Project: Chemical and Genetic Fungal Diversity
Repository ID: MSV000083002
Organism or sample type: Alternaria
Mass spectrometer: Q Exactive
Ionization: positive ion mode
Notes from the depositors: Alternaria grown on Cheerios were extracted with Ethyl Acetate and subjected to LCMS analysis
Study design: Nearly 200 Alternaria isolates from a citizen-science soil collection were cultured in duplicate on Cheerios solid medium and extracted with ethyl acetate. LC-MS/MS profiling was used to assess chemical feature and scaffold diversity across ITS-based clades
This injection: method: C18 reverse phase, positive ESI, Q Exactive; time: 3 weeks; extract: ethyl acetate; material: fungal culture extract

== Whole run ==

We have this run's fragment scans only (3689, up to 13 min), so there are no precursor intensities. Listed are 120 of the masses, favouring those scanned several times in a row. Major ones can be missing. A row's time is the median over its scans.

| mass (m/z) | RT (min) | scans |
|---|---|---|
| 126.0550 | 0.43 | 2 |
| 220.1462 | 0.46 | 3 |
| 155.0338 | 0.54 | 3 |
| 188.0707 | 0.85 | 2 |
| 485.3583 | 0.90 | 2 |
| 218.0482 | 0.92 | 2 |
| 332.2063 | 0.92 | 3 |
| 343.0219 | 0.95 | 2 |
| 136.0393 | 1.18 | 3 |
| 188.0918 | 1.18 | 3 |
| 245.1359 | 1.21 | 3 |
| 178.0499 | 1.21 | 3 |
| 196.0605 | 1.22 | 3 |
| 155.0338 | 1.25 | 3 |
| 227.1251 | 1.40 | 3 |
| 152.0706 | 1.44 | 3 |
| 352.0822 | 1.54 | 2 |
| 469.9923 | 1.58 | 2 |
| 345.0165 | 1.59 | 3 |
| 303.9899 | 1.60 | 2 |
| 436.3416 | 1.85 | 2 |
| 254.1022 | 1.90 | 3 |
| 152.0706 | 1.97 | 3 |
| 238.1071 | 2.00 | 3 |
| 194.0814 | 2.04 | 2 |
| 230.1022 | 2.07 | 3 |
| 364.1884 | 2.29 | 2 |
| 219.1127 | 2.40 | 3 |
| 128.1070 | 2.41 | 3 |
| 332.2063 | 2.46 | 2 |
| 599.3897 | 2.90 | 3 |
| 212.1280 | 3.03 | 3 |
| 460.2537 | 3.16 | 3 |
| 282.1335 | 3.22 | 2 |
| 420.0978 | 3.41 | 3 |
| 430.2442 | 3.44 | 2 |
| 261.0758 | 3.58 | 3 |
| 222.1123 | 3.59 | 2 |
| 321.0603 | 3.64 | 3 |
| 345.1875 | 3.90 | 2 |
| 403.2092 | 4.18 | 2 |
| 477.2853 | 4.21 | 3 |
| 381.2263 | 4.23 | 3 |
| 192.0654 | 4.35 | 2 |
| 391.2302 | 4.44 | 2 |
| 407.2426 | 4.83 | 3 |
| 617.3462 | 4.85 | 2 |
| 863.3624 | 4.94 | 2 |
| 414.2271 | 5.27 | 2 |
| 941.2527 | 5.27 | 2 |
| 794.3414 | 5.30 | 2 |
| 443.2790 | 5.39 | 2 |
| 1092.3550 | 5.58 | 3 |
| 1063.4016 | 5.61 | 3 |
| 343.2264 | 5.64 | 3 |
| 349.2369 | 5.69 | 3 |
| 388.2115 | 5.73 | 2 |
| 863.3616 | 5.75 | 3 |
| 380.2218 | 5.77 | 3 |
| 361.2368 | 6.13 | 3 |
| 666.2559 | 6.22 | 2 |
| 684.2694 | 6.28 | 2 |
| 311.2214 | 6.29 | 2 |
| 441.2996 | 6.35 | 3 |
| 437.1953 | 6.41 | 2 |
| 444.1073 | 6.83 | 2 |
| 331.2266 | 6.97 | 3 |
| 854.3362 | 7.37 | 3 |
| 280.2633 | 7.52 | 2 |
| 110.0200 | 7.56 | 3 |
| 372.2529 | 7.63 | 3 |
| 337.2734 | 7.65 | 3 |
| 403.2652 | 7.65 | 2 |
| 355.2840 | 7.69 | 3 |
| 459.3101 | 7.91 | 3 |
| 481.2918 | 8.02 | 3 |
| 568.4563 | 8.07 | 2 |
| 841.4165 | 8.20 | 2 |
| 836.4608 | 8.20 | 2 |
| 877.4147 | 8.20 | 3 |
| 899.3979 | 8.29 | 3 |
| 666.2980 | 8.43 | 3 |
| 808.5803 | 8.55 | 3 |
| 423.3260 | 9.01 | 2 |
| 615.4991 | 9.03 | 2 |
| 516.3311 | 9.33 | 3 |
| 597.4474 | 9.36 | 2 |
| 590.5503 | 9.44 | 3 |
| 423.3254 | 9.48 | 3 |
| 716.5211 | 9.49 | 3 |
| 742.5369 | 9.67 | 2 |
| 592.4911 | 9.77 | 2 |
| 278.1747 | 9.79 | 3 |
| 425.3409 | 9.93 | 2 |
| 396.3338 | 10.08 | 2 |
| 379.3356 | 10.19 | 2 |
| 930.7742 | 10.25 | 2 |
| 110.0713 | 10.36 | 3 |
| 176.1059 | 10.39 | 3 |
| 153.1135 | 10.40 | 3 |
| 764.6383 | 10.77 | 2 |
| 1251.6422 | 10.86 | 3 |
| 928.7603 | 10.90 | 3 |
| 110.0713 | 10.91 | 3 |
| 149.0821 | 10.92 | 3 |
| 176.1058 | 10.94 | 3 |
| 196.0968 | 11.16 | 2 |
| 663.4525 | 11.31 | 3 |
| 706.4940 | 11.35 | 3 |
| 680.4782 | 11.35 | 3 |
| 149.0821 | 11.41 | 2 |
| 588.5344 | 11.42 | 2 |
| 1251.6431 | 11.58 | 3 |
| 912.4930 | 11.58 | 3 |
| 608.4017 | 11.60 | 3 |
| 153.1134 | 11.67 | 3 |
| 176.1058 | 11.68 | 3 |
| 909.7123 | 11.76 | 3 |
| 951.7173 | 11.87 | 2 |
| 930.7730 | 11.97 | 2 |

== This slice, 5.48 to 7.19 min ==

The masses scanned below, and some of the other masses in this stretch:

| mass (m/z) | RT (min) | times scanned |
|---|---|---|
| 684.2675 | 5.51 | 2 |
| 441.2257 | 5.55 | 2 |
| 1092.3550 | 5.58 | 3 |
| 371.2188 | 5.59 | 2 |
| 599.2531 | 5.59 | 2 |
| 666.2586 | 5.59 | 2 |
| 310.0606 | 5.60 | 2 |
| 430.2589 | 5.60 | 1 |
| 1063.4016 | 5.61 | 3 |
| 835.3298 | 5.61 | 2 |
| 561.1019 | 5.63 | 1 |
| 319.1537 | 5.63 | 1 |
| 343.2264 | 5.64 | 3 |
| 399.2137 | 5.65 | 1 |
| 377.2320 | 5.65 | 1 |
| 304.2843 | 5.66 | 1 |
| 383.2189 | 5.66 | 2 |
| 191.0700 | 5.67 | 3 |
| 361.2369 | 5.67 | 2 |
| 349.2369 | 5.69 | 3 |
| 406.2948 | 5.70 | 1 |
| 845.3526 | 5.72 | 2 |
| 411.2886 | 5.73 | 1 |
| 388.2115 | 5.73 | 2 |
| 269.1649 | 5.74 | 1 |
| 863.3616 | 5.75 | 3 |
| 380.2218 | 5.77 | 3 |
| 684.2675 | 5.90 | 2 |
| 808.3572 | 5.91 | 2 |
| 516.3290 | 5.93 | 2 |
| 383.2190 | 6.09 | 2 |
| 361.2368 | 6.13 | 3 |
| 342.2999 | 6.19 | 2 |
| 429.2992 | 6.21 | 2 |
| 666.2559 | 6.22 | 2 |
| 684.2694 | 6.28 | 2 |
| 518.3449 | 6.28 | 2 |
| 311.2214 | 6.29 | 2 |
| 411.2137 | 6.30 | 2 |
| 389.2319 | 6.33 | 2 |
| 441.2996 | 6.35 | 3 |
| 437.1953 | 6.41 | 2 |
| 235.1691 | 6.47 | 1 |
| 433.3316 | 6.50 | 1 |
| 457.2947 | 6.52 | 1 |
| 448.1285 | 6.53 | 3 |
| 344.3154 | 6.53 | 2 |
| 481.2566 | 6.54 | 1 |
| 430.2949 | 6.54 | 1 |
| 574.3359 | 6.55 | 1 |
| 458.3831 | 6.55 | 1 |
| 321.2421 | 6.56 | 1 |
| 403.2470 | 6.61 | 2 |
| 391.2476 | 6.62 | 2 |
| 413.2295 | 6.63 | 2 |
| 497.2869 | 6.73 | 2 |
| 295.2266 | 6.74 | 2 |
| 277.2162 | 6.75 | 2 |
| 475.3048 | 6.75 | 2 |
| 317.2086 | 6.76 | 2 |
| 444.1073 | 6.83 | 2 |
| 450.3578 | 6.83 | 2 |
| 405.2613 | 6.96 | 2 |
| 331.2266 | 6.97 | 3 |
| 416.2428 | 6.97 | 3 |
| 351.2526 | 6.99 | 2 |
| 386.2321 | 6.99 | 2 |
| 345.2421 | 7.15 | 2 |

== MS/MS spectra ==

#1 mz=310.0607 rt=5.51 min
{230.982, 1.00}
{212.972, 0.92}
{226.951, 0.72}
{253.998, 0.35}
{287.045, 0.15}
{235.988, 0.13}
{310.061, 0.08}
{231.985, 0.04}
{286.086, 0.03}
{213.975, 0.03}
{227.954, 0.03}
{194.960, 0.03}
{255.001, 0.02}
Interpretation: Reads as inorganic or metal-containing ion.

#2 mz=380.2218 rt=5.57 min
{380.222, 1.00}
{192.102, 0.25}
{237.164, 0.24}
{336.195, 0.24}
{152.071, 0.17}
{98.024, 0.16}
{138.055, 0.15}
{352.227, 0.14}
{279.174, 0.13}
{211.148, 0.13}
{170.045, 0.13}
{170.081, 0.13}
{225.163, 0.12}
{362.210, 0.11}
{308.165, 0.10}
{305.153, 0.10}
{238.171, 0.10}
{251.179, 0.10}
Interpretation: Ion formula C24H30NO3+; adduct and structure open.
Assigned peaks: 98.024: C4H4NO2+; 138.055: C7H8NO2+; 152.071: C8H10NO2+; 170.081: C8H12NO3+; 192.102: C11H14NO2+ (C13H16O lost); 211.148: C16H19+ (C8H11NO3 lost); 225.163: C17H21+ (C7H9NO3 lost); 237.164: C18H21+ (C6H9NO3 lost); 238.171: C18H22+•; 251.179: C19H23+ (C5H7NO3 lost); 279.174: C20H23O+ (C4H7NO2 lost); 305.153: C21H21O2+ (C3H9NO lost); 308.165: C20H22NO2+ (C4H8O lost); 336.195: C22H26NO2+ (C2H4O lost); 352.227: C23H30NO2+ (CO lost); 380.222: C24H30NO3+ (precursor)

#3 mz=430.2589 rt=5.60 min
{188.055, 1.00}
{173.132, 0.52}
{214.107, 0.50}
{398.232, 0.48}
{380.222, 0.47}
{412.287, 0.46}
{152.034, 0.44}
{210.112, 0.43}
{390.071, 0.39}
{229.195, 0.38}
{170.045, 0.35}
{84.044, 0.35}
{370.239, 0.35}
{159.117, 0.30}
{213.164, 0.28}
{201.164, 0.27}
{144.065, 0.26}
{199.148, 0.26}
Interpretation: Likely formula C25H35NO5 ([M+H]+, ion C25H36NO5+).
Assigned peaks: 84.044: C4H6NO+; 144.065: C6H10NO3+; 152.034: C7H6NO3+; 159.117: C12H15+; 170.045: C7H8NO4+; 173.132: C13H17+; 188.055: C7H10NO5+; 199.148: C15H19+; 201.164: C15H21+; 210.112: C11H16NO3+; 213.164: C16H21+; 214.107: C10H16NO4+; 229.195: C17H25+; 370.239: C23H32NO3+ (C2H4O2 lost); 380.222: C24H30NO3+; 398.232: C24H32NO4+ (CH4O lost)

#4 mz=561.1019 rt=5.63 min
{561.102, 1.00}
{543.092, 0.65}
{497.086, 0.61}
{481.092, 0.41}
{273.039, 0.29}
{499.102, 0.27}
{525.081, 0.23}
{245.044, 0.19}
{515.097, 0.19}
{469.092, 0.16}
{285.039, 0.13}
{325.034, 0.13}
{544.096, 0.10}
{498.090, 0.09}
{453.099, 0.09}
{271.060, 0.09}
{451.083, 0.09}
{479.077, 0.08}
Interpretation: Ion formula C29H21O12+; adduct and structure open.
Assigned peaks: 245.044: C13H9O5+; 271.060: C15H11O5+; 273.039: C14H9O6+; 285.039: C15H9O6+; 325.034: C17H9O7+; 451.083: C27H15O7+ (C2H6O5 lost); 469.092: C27H17O8+ (C2H4O4 lost); 479.077: C28H15O8+; 481.092: C28H17O8+ (CH4O4 lost); 497.086: C28H17O9+ (CH2O2 + H2O lost); 499.102: C28H19O9+ (CH2O3 lost); 515.097: C28H19O10+ (CH2O2 lost); 525.081: C29H17O10+ (2 H2O lost); 543.092: C29H19O11+ (H2O lost); 561.102: C29H21O12+ (precursor)

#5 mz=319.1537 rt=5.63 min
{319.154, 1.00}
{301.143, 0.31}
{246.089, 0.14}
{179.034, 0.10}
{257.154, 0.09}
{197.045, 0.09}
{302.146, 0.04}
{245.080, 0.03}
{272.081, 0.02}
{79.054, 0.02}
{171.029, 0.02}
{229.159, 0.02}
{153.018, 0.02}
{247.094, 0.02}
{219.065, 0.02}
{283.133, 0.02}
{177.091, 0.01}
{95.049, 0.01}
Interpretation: Ion formula C18H23O5+; adduct and structure open. May be an in-source fragment.
Assigned peaks: 79.054: C6H7+; 95.049: C6H7O+; 153.018: C7H5O4+ (C11H18O lost); 171.029: C7H7O5+ (C11H16 lost); 177.091: C11H13O2+ (C7H10O3 lost); 179.034: C9H7O4+ (C9H16O lost); 197.045: C9H9O5+ (C9H14 lost); 219.065: C12H11O4+ (C6H12O lost); 229.159: C16H21O+ (C2H2O4 lost); 245.080: C14H13O4+ (C4H10O lost); 246.089: C14H14O4+•; 257.154: C17H21O2+ (CH2O3 lost); 283.133: C18H19O3+ (2 H2O lost); 301.143: C18H21O4+ (H2O lost); 319.154: C18H23O5+ (precursor)

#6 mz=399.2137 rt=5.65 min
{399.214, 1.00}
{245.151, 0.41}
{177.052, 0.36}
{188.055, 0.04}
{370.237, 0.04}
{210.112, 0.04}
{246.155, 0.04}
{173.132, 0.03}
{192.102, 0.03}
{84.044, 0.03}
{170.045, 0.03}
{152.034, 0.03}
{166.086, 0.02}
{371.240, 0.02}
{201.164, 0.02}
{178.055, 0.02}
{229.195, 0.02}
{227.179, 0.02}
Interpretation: Likely formula C22H32O5 ([M+Na]+, ion C22H32NaO5+).
Assigned peaks: 173.132: C13H17+; 177.052: C8H10NaO3+; 201.164: C15H21+ (C7H11NaO5 lost); 227.179: C17H23+ (C5H9NaO5 lost); 229.195: C17H25+ (C5H7NaO5 lost); 245.151: C14H22NaO2+ (C8H10O3 lost); 399.214: C22H32NaO5+ (precursor)

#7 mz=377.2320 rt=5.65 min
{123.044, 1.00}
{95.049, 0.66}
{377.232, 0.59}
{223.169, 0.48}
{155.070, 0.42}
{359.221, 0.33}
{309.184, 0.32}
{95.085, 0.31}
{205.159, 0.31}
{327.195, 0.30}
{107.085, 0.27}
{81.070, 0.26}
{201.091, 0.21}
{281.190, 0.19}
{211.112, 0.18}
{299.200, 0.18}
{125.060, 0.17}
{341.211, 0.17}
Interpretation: Comes out with scan 6, and together they fit one molecule, C22H32O5, as [M+Na]+ there and [M+H]+ here. So this ion is probably C22H33O5+.
Assigned peaks: 81.070: C6H9+; 95.049: C6H7O+; 95.085: C7H11+; 107.085: C8H11+; 123.044: C7H7O2+; 125.060: C7H9O2+; 155.070: C8H11O3+; 201.091: C13H13O2+ (C9H20O3 lost); 205.159: C14H21O+ (C8H12O4 lost); 223.169: C14H23O2+ (C8H10O3 lost); 281.190: C20H25O+; 299.200: C20H27O2+ (C2H6O3 lost); 309.184: C21H25O2+; 327.195: C21H27O3+; 341.211: C22H29O3+ (2 H2O lost); 359.221: C22H31O4+ (H2O lost); 377.232: C22H33O5+ (precursor)

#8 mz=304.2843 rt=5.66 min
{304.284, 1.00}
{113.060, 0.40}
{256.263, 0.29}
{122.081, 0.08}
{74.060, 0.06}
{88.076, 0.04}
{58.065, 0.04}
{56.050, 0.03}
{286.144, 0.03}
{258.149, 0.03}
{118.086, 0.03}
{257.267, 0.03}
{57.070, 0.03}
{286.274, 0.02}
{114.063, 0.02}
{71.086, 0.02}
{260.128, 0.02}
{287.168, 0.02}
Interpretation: Ion formula C17H38NO3+; adduct and structure open. Class: Organonitrogen compounds.
Assigned peaks: 56.050: C3H6N+; 57.070: C4H9+; 58.065: C3H8N+; 71.086: C5H11+; 74.060: C3H8NO+; 88.076: C4H10NO+; 113.060: C6H9O2+; 118.086: C5H12NO2+ (C12H26O lost); 122.081: C4H12NO3+ (C13H26 lost); 256.263: C16H34NO+ (CH4O2 lost); 286.274: C17H36NO2+ (H2O lost); 304.284: C17H38NO3+ (precursor)

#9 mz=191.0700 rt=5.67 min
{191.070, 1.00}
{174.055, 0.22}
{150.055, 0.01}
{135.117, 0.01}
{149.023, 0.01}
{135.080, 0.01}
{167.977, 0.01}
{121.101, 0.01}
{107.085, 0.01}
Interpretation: Probably not a sample metabolite as such: calcium adduct ion, CaC5H15N2O3+.

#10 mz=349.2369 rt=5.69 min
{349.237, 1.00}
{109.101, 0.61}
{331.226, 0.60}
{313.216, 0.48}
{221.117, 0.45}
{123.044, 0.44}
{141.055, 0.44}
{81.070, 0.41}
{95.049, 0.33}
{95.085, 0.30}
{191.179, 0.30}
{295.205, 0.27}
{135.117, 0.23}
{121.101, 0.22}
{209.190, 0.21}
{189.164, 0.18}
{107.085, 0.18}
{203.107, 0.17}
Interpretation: Ion formula C21H33O4+; adduct and structure open. Class: Prenol lipids.
Assigned peaks: 81.070: C6H9+; 95.049: C6H7O+; 95.085: C7H11+; 107.085: C8H11+; 109.101: C8H13+; 121.101: C9H13+; 123.044: C7H7O2+; 135.117: C10H15+; 141.055: C7H9O3+; 189.164: C14H21+ (C7H12O4 lost); 191.179: C14H23+ (C7H10O4 lost); 203.107: C13H15O2+ (C8H18O2 lost); 209.190: C14H25O+ (C7H8O3 lost); 221.117: C13H17O3+ (C8H16O lost); 295.205: C21H27O+ (3 H2O lost); 313.216: C21H29O2+ (2 H2O lost); 331.226: C21H31O3+ (H2O lost); 349.237: C21H33O4+ (precursor)

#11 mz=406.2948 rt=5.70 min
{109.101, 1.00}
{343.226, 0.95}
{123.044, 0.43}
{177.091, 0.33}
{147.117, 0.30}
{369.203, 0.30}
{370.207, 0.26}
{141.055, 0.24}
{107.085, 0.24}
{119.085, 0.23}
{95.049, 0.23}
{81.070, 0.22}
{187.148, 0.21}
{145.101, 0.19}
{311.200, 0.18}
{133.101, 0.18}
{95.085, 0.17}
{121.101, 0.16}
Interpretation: Likely formula C24H36O4 ([M+NH4]+, ion C24H40NO4+). Class: Prenol lipids.
Assigned peaks: 81.070: C6H9+; 95.049: C6H7O+; 95.085: C7H11+; 107.085: C8H11+; 109.101: C8H13+; 119.085: C9H11+; 121.101: C9H13+; 123.044: C7H7O2+; 133.101: C10H13+; 141.055: C7H9O3+; 145.101: C11H13+; 147.117: C11H15+; 177.091: C11H13O2+; 187.148: C14H19+; 311.200: C21H27O2+; 343.226: C22H31O3+

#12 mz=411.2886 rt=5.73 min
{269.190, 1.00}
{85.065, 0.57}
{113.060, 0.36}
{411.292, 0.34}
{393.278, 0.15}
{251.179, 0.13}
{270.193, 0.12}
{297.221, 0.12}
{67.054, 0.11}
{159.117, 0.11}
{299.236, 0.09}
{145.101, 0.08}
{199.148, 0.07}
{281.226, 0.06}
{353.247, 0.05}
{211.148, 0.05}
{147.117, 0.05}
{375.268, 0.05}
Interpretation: Ion formula C27H39O3+; adduct and structure open. Class: Steroids and steroid derivatives.
Assigned peaks: 67.054: C5H7+; 85.065: C5H9O+; 113.060: C6H9O2+; 145.101: C11H13+; 147.117: C11H15+; 159.117: C12H15+; 199.148: C15H19+; 211.148: C16H19+; 251.179: C19H23+ (C8H16O3 lost); 269.190: C19H25O+ (C8H14O2 lost); 281.226: C21H29+ (C6H10O3 lost); 297.221: C21H29O+ (C6H10O2 lost); 299.236: C21H31O+ (C6H8O2 lost); 353.247: C24H33O2+ (C3H6O lost); 375.268: C27H35O+ (2 H2O lost); 393.278: C27H37O2+ (H2O lost); 411.292: C27H39O3+ (precursor)

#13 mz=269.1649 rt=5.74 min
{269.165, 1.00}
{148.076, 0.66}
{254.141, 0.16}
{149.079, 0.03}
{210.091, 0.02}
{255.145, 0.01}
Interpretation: Michler`s ketone, C17H20N2O, [M+H]+, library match (level 2). SMILES CN(C)c1ccc(C(=O)c2ccc(N(C)C)cc2)cc1. Belongs to Benzenoids > Benzene and substituted derivatives.
Assigned peaks: 148.076: C9H10NO+ (C8H11N lost); 210.091: C14H12NO+ (C3H9N lost); 254.141: C16H18N2O+•; 269.165: C17H21N2O+ (precursor)

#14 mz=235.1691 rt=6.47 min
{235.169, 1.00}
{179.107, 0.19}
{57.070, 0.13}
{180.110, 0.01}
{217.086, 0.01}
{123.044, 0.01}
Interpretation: Likely 3,5-Ditert-butyl-4-hydroxybenzaldehyde, CC(C)(C)c1cc(C=O)cc(C(C)(C)C)c1O (C15H22O2, [M+H]+).
Assigned peaks: 57.070: C4H9+ (C11H14O2 lost); 123.044: C7H7O2+ (C8H16 lost); 179.107: C11H15O2+ (C4H8 lost); 235.169: C15H23O2+ (precursor)
Possible structures for C15H22O2 [M+H]+ (probability): 3,5-Ditert-butyl-4-hydroxybenzaldehyde, CC(C)(C)c1cc(C=O)cc(C(C)(C)C)c1O, p=88%; 3,5-Di-tert-butylsalicylaldehyde, CC(C)(C)c1cc(C=O)c(O)c(C(C)(C)C)c1, p=6%; something else, p=6%

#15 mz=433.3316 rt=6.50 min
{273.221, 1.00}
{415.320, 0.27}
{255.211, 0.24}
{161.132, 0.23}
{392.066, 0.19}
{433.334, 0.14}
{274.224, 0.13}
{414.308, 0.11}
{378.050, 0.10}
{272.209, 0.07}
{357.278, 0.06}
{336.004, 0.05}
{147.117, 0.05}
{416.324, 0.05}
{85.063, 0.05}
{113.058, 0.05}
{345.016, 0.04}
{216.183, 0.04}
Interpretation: [M+H]+ of C27H44O4; a weak lead is Barbourgenin, CC1C2C(CC3C4CCC5CC(O)CCC5(C)C4CCC32C)OC12CCC(CO)CO2 or something close to it.
Assigned peaks: 147.117: C11H15+; 161.132: C12H17+; 255.211: C19H27+ (C8H18O4 lost); 273.221: C19H29O+ (C8H16O3 lost); 357.278: C24H37O2+ (C3H8O2 lost); 415.320: C27H43O3+ (H2O lost); 433.334: C27H45O4+ (precursor)

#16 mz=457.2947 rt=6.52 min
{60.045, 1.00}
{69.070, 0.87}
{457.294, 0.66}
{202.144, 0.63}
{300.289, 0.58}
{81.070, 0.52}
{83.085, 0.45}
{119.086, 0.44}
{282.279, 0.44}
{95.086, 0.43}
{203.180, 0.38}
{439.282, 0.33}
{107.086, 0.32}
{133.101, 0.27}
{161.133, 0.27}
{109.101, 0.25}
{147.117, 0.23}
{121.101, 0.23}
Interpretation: Ion formula C28H41O5+; adduct and structure open. Class: Steroids and steroid derivatives. A better scan would help confirm this.
Assigned peaks: 69.070: C5H9+; 81.070: C6H9+; 83.085: C6H11+; 95.086: C7H11+; 107.086: C8H11+; 109.101: C8H13+; 119.086: C9H11+; 121.101: C9H13+; 133.101: C10H13+; 147.117: C11H15+; 161.133: C12H17+; 203.180: C15H23+; 457.294: C28H41O5+ (precursor)

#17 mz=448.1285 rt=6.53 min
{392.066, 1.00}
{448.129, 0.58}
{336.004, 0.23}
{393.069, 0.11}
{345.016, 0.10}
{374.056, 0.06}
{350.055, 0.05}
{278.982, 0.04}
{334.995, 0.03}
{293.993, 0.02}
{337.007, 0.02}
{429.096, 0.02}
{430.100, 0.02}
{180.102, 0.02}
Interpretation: Reads as metal adduct ion.

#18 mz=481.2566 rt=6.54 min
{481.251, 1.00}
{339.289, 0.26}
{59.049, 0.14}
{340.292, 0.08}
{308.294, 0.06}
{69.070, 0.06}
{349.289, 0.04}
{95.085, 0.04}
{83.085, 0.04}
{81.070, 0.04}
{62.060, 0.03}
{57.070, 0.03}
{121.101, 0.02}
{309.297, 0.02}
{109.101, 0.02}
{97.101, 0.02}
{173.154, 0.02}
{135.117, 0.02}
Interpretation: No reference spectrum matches. No formula scored well. Low-mass fragments fit 173.154 C10H21O2+, 135.117 C10H15+, 121.101 C9H13+, 109.101 C8H13+, 97.101 C7H13+, 95.085 C7H11+, 83.085 C6H11+, 81.070 C6H9+, 69.070 C5H9+, 62.060 C2H8NO+, 59.049 C3H7O+, 57.070 C4H9+.

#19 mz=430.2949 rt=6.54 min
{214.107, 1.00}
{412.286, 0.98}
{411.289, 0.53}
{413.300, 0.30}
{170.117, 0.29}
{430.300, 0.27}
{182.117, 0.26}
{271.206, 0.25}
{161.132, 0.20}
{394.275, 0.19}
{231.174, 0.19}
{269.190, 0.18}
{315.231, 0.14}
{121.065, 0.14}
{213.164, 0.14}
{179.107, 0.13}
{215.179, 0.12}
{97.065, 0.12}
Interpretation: [M+H]+ of C26H39NO4; best candidate, uncertain: CCC(C)c1c(O)c(C(=O)C2C3C(C)CC(C)CC3C=CC2C2(C)OC2C)c(O)n1C.
Assigned peaks: 97.065: C6H9O+; 121.065: C8H9O+; 161.132: C12H17+; 170.117: C9H16NO2+; 179.107: C11H15O2+; 182.117: C10H16NO2+; 213.164: C16H21+; 214.107: C10H16NO4+; 215.179: C16H23+; 231.174: C16H23O+ (C10H17NO3 lost); 269.190: C19H25O+ (C7H15NO3 lost); 271.206: C19H27O+ (C7H13NO3 lost); 315.231: C21H31O2+ (C5H9NO2 lost); 394.275: C26H36NO2+ (2 H2O lost); 430.300: C26H40NO4+ (precursor)
Possible structures for C26H39NO4 [M+H]+ (probability): CCC(C)c1c(O)c(C(=O)C2C3C(C)CC(C)CC3C=CC2C2(C)OC2C)c(O)n1C, p=55%; C=C(C(C)O)C1C=CC2CC(C)CC(C)C2C1C(O)=C1C(=O)C(C(C)CC)N(C)C1=O, p=6%; CC1=CC2CC(C)CC(C)C2C(C(=O)C2=C(O)C(C(C)C)N(C)C2=O)C1C1(C)OC1C, p=5%; CC(C)CC1C(=O)C(=C(O)C2C3C(C)CC(C)CC3C=CC2C2(C)OC2C)C(=O)N1C, p=3%; something else, p=31%

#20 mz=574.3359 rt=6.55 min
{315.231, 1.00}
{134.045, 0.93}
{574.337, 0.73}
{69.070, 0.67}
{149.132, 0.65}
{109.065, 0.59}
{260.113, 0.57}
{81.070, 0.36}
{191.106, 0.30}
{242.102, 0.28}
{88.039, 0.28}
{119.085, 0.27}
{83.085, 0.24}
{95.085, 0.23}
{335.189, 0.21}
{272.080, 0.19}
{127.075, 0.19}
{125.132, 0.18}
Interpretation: Ion formula C32H48NO8+; adduct and structure open.
Assigned peaks: 69.070: C5H9+; 81.070: C6H9+; 83.085: C6H11+; 88.039: C3H6NO2+; 95.085: C7H11+; 109.065: C7H9O+; 119.085: C9H11+; 125.132: C9H17+; 127.075: C7H11O2+; 134.045: C4H8NO4+; 149.132: C11H17+; 191.106: C12H15O2+; 242.102: C11H16NO5+; 260.113: C11H18NO6+; 315.231: C21H31O2+; 335.189: C22H25NO2+•; 574.337: C32H48NO8+ (precursor)

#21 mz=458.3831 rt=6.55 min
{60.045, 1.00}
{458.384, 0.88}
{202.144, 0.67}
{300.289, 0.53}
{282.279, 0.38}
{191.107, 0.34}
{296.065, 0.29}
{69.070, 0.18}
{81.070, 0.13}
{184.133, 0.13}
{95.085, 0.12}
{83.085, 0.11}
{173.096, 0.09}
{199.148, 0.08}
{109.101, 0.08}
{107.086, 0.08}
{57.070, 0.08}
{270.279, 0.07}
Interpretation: Tentatively the lipid Cer 26:0;O5 (C26H53NO6, [M+H-H2O]+).
Assigned peaks: 57.070: C4H9+; 60.045: C2H6NO+; 69.070: C5H9+; 81.070: C6H9+; 83.085: C6H11+; 95.085: C7H11+; 107.086: C8H11+; 109.101: C8H13+; 173.096: C12H13O+; 184.133: C10H18NO2+; 191.107: C12H15O2+; 199.148: C15H19+; 202.144: C10H20NO3+; 270.279: C17H36NO+ (C9H16O4 lost); 282.279: C18H36NO+ (C8H16O4 lost); 300.289: C18H38NO2+ (C8H14O3 lost); 458.384: C26H52NO5+ (precursor)

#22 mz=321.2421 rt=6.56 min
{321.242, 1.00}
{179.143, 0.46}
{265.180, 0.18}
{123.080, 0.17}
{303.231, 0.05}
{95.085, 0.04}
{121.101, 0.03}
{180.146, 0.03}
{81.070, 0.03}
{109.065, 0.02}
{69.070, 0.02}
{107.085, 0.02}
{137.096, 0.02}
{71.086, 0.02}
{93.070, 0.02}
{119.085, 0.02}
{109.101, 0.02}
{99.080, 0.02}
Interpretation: Tentatively the lipid FA 20:4;O (C20H32O3, [M+H]+).
Assigned peaks: 69.070: C5H9+; 71.086: C5H11+; 81.070: C6H9+; 93.070: C7H9+; 95.085: C7H11+; 99.080: C6H11O+; 107.085: C8H11+; 109.065: C7H9O+; 109.101: C8H13+; 119.085: C9H11+; 121.101: C9H13+; 123.080: C8H11O+ (C12H22O2 lost); 137.096: C9H13O+ (C11H20O2 lost); 179.143: C12H19O+ (C8H14O2 lost); 265.180: C16H25O3+ (C4H8 lost); 303.231: C20H31O2+ (H2O lost); 321.242: C20H33O3+ (precursor)

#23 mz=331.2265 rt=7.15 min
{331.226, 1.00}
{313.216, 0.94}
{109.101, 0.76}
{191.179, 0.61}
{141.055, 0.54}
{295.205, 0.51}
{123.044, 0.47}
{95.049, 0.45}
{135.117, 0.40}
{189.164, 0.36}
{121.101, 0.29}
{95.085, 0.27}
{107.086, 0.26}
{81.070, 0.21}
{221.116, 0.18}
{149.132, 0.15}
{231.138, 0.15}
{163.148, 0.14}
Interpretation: Ion formula C21H31O3+; adduct and structure open. Class: Prenol lipids.
Assigned peaks: 81.070: C6H9+; 95.049: C6H7O+; 95.085: C7H11+; 107.086: C8H11+; 109.101: C8H13+; 121.101: C9H13+; 123.044: C7H7O2+; 135.117: C10H15+ (C11H16O3 lost); 141.055: C7H9O3+ (C14H22 lost); 149.132: C11H17+ (C10H14O3 lost); 163.148: C12H19+ (C9H12O3 lost); 189.164: C14H21+ (C7H10O3 lost); 191.179: C14H23+ (C7H8O3 lost); 221.116: C13H17O3+ (C8H14 lost); 231.138: C15H19O2+ (C6H12O lost); 295.205: C21H27O+ (2 H2O lost); 313.216: C21H29O2+ (H2O lost); 331.226: C21H31O3+ (precursor)

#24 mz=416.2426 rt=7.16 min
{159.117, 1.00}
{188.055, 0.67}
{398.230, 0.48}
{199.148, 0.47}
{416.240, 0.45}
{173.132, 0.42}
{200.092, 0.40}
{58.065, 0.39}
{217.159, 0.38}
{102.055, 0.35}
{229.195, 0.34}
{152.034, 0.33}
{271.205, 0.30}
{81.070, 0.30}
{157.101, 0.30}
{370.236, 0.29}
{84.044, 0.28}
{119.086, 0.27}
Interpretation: Likely formula C24H33NO5 ([M+H]+, ion C24H34NO5+).
Assigned peaks: 58.065: C3H8N+; 81.070: C6H9+; 84.044: C4H6NO+; 102.055: C4H8NO2+; 119.086: C9H11+; 152.034: C7H6NO3+; 157.101: C12H13+; 159.117: C12H15+; 173.132: C13H17+; 188.055: C7H10NO5+; 199.148: C15H19+; 200.092: C9H14NO4+; 217.159: C15H21O+ (C9H13NO4 lost); 229.195: C17H25+ (C7H9NO5 lost); 271.205: C19H27O+ (C5H7NO4 lost); 370.236: C23H32NO3+ (CH2O2 lost); 416.240: C24H34NO5+ (precursor)

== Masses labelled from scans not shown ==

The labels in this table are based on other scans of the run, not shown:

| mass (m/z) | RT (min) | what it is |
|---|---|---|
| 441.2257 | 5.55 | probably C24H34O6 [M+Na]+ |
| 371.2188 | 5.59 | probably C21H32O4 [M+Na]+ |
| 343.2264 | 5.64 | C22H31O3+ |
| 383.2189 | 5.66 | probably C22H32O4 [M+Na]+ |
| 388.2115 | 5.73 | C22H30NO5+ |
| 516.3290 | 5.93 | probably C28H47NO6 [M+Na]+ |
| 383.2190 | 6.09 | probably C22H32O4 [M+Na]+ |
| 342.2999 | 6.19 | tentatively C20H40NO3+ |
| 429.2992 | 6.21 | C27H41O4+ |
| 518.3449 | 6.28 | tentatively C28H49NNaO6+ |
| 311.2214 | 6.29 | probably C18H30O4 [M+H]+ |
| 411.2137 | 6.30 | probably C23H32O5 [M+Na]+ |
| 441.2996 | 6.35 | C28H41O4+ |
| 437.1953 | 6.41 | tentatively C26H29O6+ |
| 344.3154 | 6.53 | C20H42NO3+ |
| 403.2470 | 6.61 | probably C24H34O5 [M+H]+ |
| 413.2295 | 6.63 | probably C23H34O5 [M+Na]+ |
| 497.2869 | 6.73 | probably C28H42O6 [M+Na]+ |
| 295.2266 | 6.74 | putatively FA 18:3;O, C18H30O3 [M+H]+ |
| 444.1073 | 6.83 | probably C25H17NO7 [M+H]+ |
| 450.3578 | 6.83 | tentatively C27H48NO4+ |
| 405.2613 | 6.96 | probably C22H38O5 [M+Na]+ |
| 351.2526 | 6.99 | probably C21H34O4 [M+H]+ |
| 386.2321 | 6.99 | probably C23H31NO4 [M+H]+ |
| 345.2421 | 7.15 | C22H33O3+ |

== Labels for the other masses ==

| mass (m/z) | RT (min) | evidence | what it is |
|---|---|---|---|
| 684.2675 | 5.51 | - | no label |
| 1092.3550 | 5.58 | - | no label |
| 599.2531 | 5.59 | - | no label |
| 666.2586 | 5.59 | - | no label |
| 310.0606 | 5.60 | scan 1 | probably an inorganic or metal-containing ion |
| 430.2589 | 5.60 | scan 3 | probably C25H35NO5 [M+H]+ |
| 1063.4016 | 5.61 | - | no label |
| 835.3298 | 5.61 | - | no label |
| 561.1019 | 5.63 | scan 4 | C29H21O12+ |
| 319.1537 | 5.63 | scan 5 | C18H23O5+ |
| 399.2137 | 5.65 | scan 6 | probably C22H32O5 [M+Na]+ |
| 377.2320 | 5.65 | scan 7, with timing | probably [M+H]+ of the molecule that gives 399.2137 (C22H32O5) |
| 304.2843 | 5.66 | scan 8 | C17H38NO3+ |
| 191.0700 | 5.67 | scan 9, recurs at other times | probably a calcium adduct ion (perhaps background, or a peak's tail) |
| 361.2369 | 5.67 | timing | probably [M+H]+ of the molecule that gives 383.2189 (C22H32O4) |
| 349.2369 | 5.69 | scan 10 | C21H33O4+ |
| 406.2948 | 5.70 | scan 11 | probably C24H36O4 [M+NH4]+ |
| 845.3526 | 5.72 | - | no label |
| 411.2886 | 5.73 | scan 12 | C27H39O3+ |
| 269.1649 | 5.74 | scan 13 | putatively Michler`s ketone, C17H20N2O [M+H]+, usually a lab contaminant |
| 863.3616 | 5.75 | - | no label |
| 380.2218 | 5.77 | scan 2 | C24H30NO3+ |
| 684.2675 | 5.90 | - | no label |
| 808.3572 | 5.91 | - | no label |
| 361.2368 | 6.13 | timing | probably [M+H]+ of the molecule that gives 383.2190 (C22H32O4) |
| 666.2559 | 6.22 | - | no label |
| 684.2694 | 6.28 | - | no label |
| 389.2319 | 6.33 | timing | probably [M+H]+ of the molecule that gives 411.2137 (C23H32O5) |
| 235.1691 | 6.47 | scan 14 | likely 3,5-Ditert-butyl-4-hydroxybenzaldehyde, C15H22O2 [M+H]+, usually a lab contaminant |
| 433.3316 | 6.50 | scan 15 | tentatively Barbourgenin or an isomer, C27H44O4 [M+H]+ |
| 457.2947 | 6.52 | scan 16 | probably C28H41O5+ |
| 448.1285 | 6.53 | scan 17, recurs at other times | probably a metal adduct ion (perhaps background, or a peak's tail) |
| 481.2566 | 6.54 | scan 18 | no label |
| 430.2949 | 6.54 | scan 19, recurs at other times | tentatively CCC(C)c1c(O)c(C(=O)C2C3C(C)CC(C)CC3C=CC2C2(C)OC2C)c(O)n1C, C26H39NO4 [M+H]+ (perhaps background, or a peak's tail) |
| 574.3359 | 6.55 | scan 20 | C32H48NO8+ |
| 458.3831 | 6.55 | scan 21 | tentatively Cer 26:0;O5, C26H53NO6 [M+H-H2O]+ |
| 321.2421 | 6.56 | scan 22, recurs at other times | tentatively FA 20:4;O, C20H32O3 [M+H]+ (perhaps background, or a peak's tail) |
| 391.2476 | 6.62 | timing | probably [M+H]+ of the molecule that gives 413.2295 (C23H34O5) |
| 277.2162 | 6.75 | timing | probably [M+H-H2O]+ of the molecule that gives 295.2266 (putatively FA 18:3;O) |
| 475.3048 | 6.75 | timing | probably [M+H]+ of the molecule that gives 497.2869 (C28H42O6) |
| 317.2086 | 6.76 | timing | probably [M+Na]+ of the molecule that gives 295.2266 (putatively FA 18:3;O) |
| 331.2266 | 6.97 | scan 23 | C21H31O3+ |
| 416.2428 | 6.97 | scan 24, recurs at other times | probably C24H33NO5 [M+H]+ (perhaps background, or a peak's tail) |

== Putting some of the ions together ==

- At 5.65 min, 2 masses probably come from one molecule, C22H32O5: 399.2137 [M+Na]+ and 377.2320 [M+H]+.
- At 5.66 min, 2 masses probably come from one molecule, C22H32O4: 383.2189 [M+Na]+ and 361.2369 [M+H]+.
- At 6.09 min, 2 masses probably come from one molecule, C22H32O4: 383.2190 [M+Na]+ and 361.2368 [M+H]+.
- At 6.30 min, 2 masses probably come from one molecule, C23H32O5: 411.2137 [M+Na]+ and 389.2319 [M+H]+.
- At 6.63 min, 2 masses probably come from one molecule, C23H34O5: 413.2295 [M+Na]+ and 391.2476 [M+H]+.
- At 6.73 min, 2 masses probably come from one molecule, C28H42O6: 497.2869 [M+Na]+ and 475.3048 [M+H]+.
- At 6.74 min, 3 masses probably come from one molecule, putatively FA 18:3;O (C18H30O3): 295.2266 [M+H]+, 317.2086 [M+Na]+ and 277.2162 [M+H-H2O]+.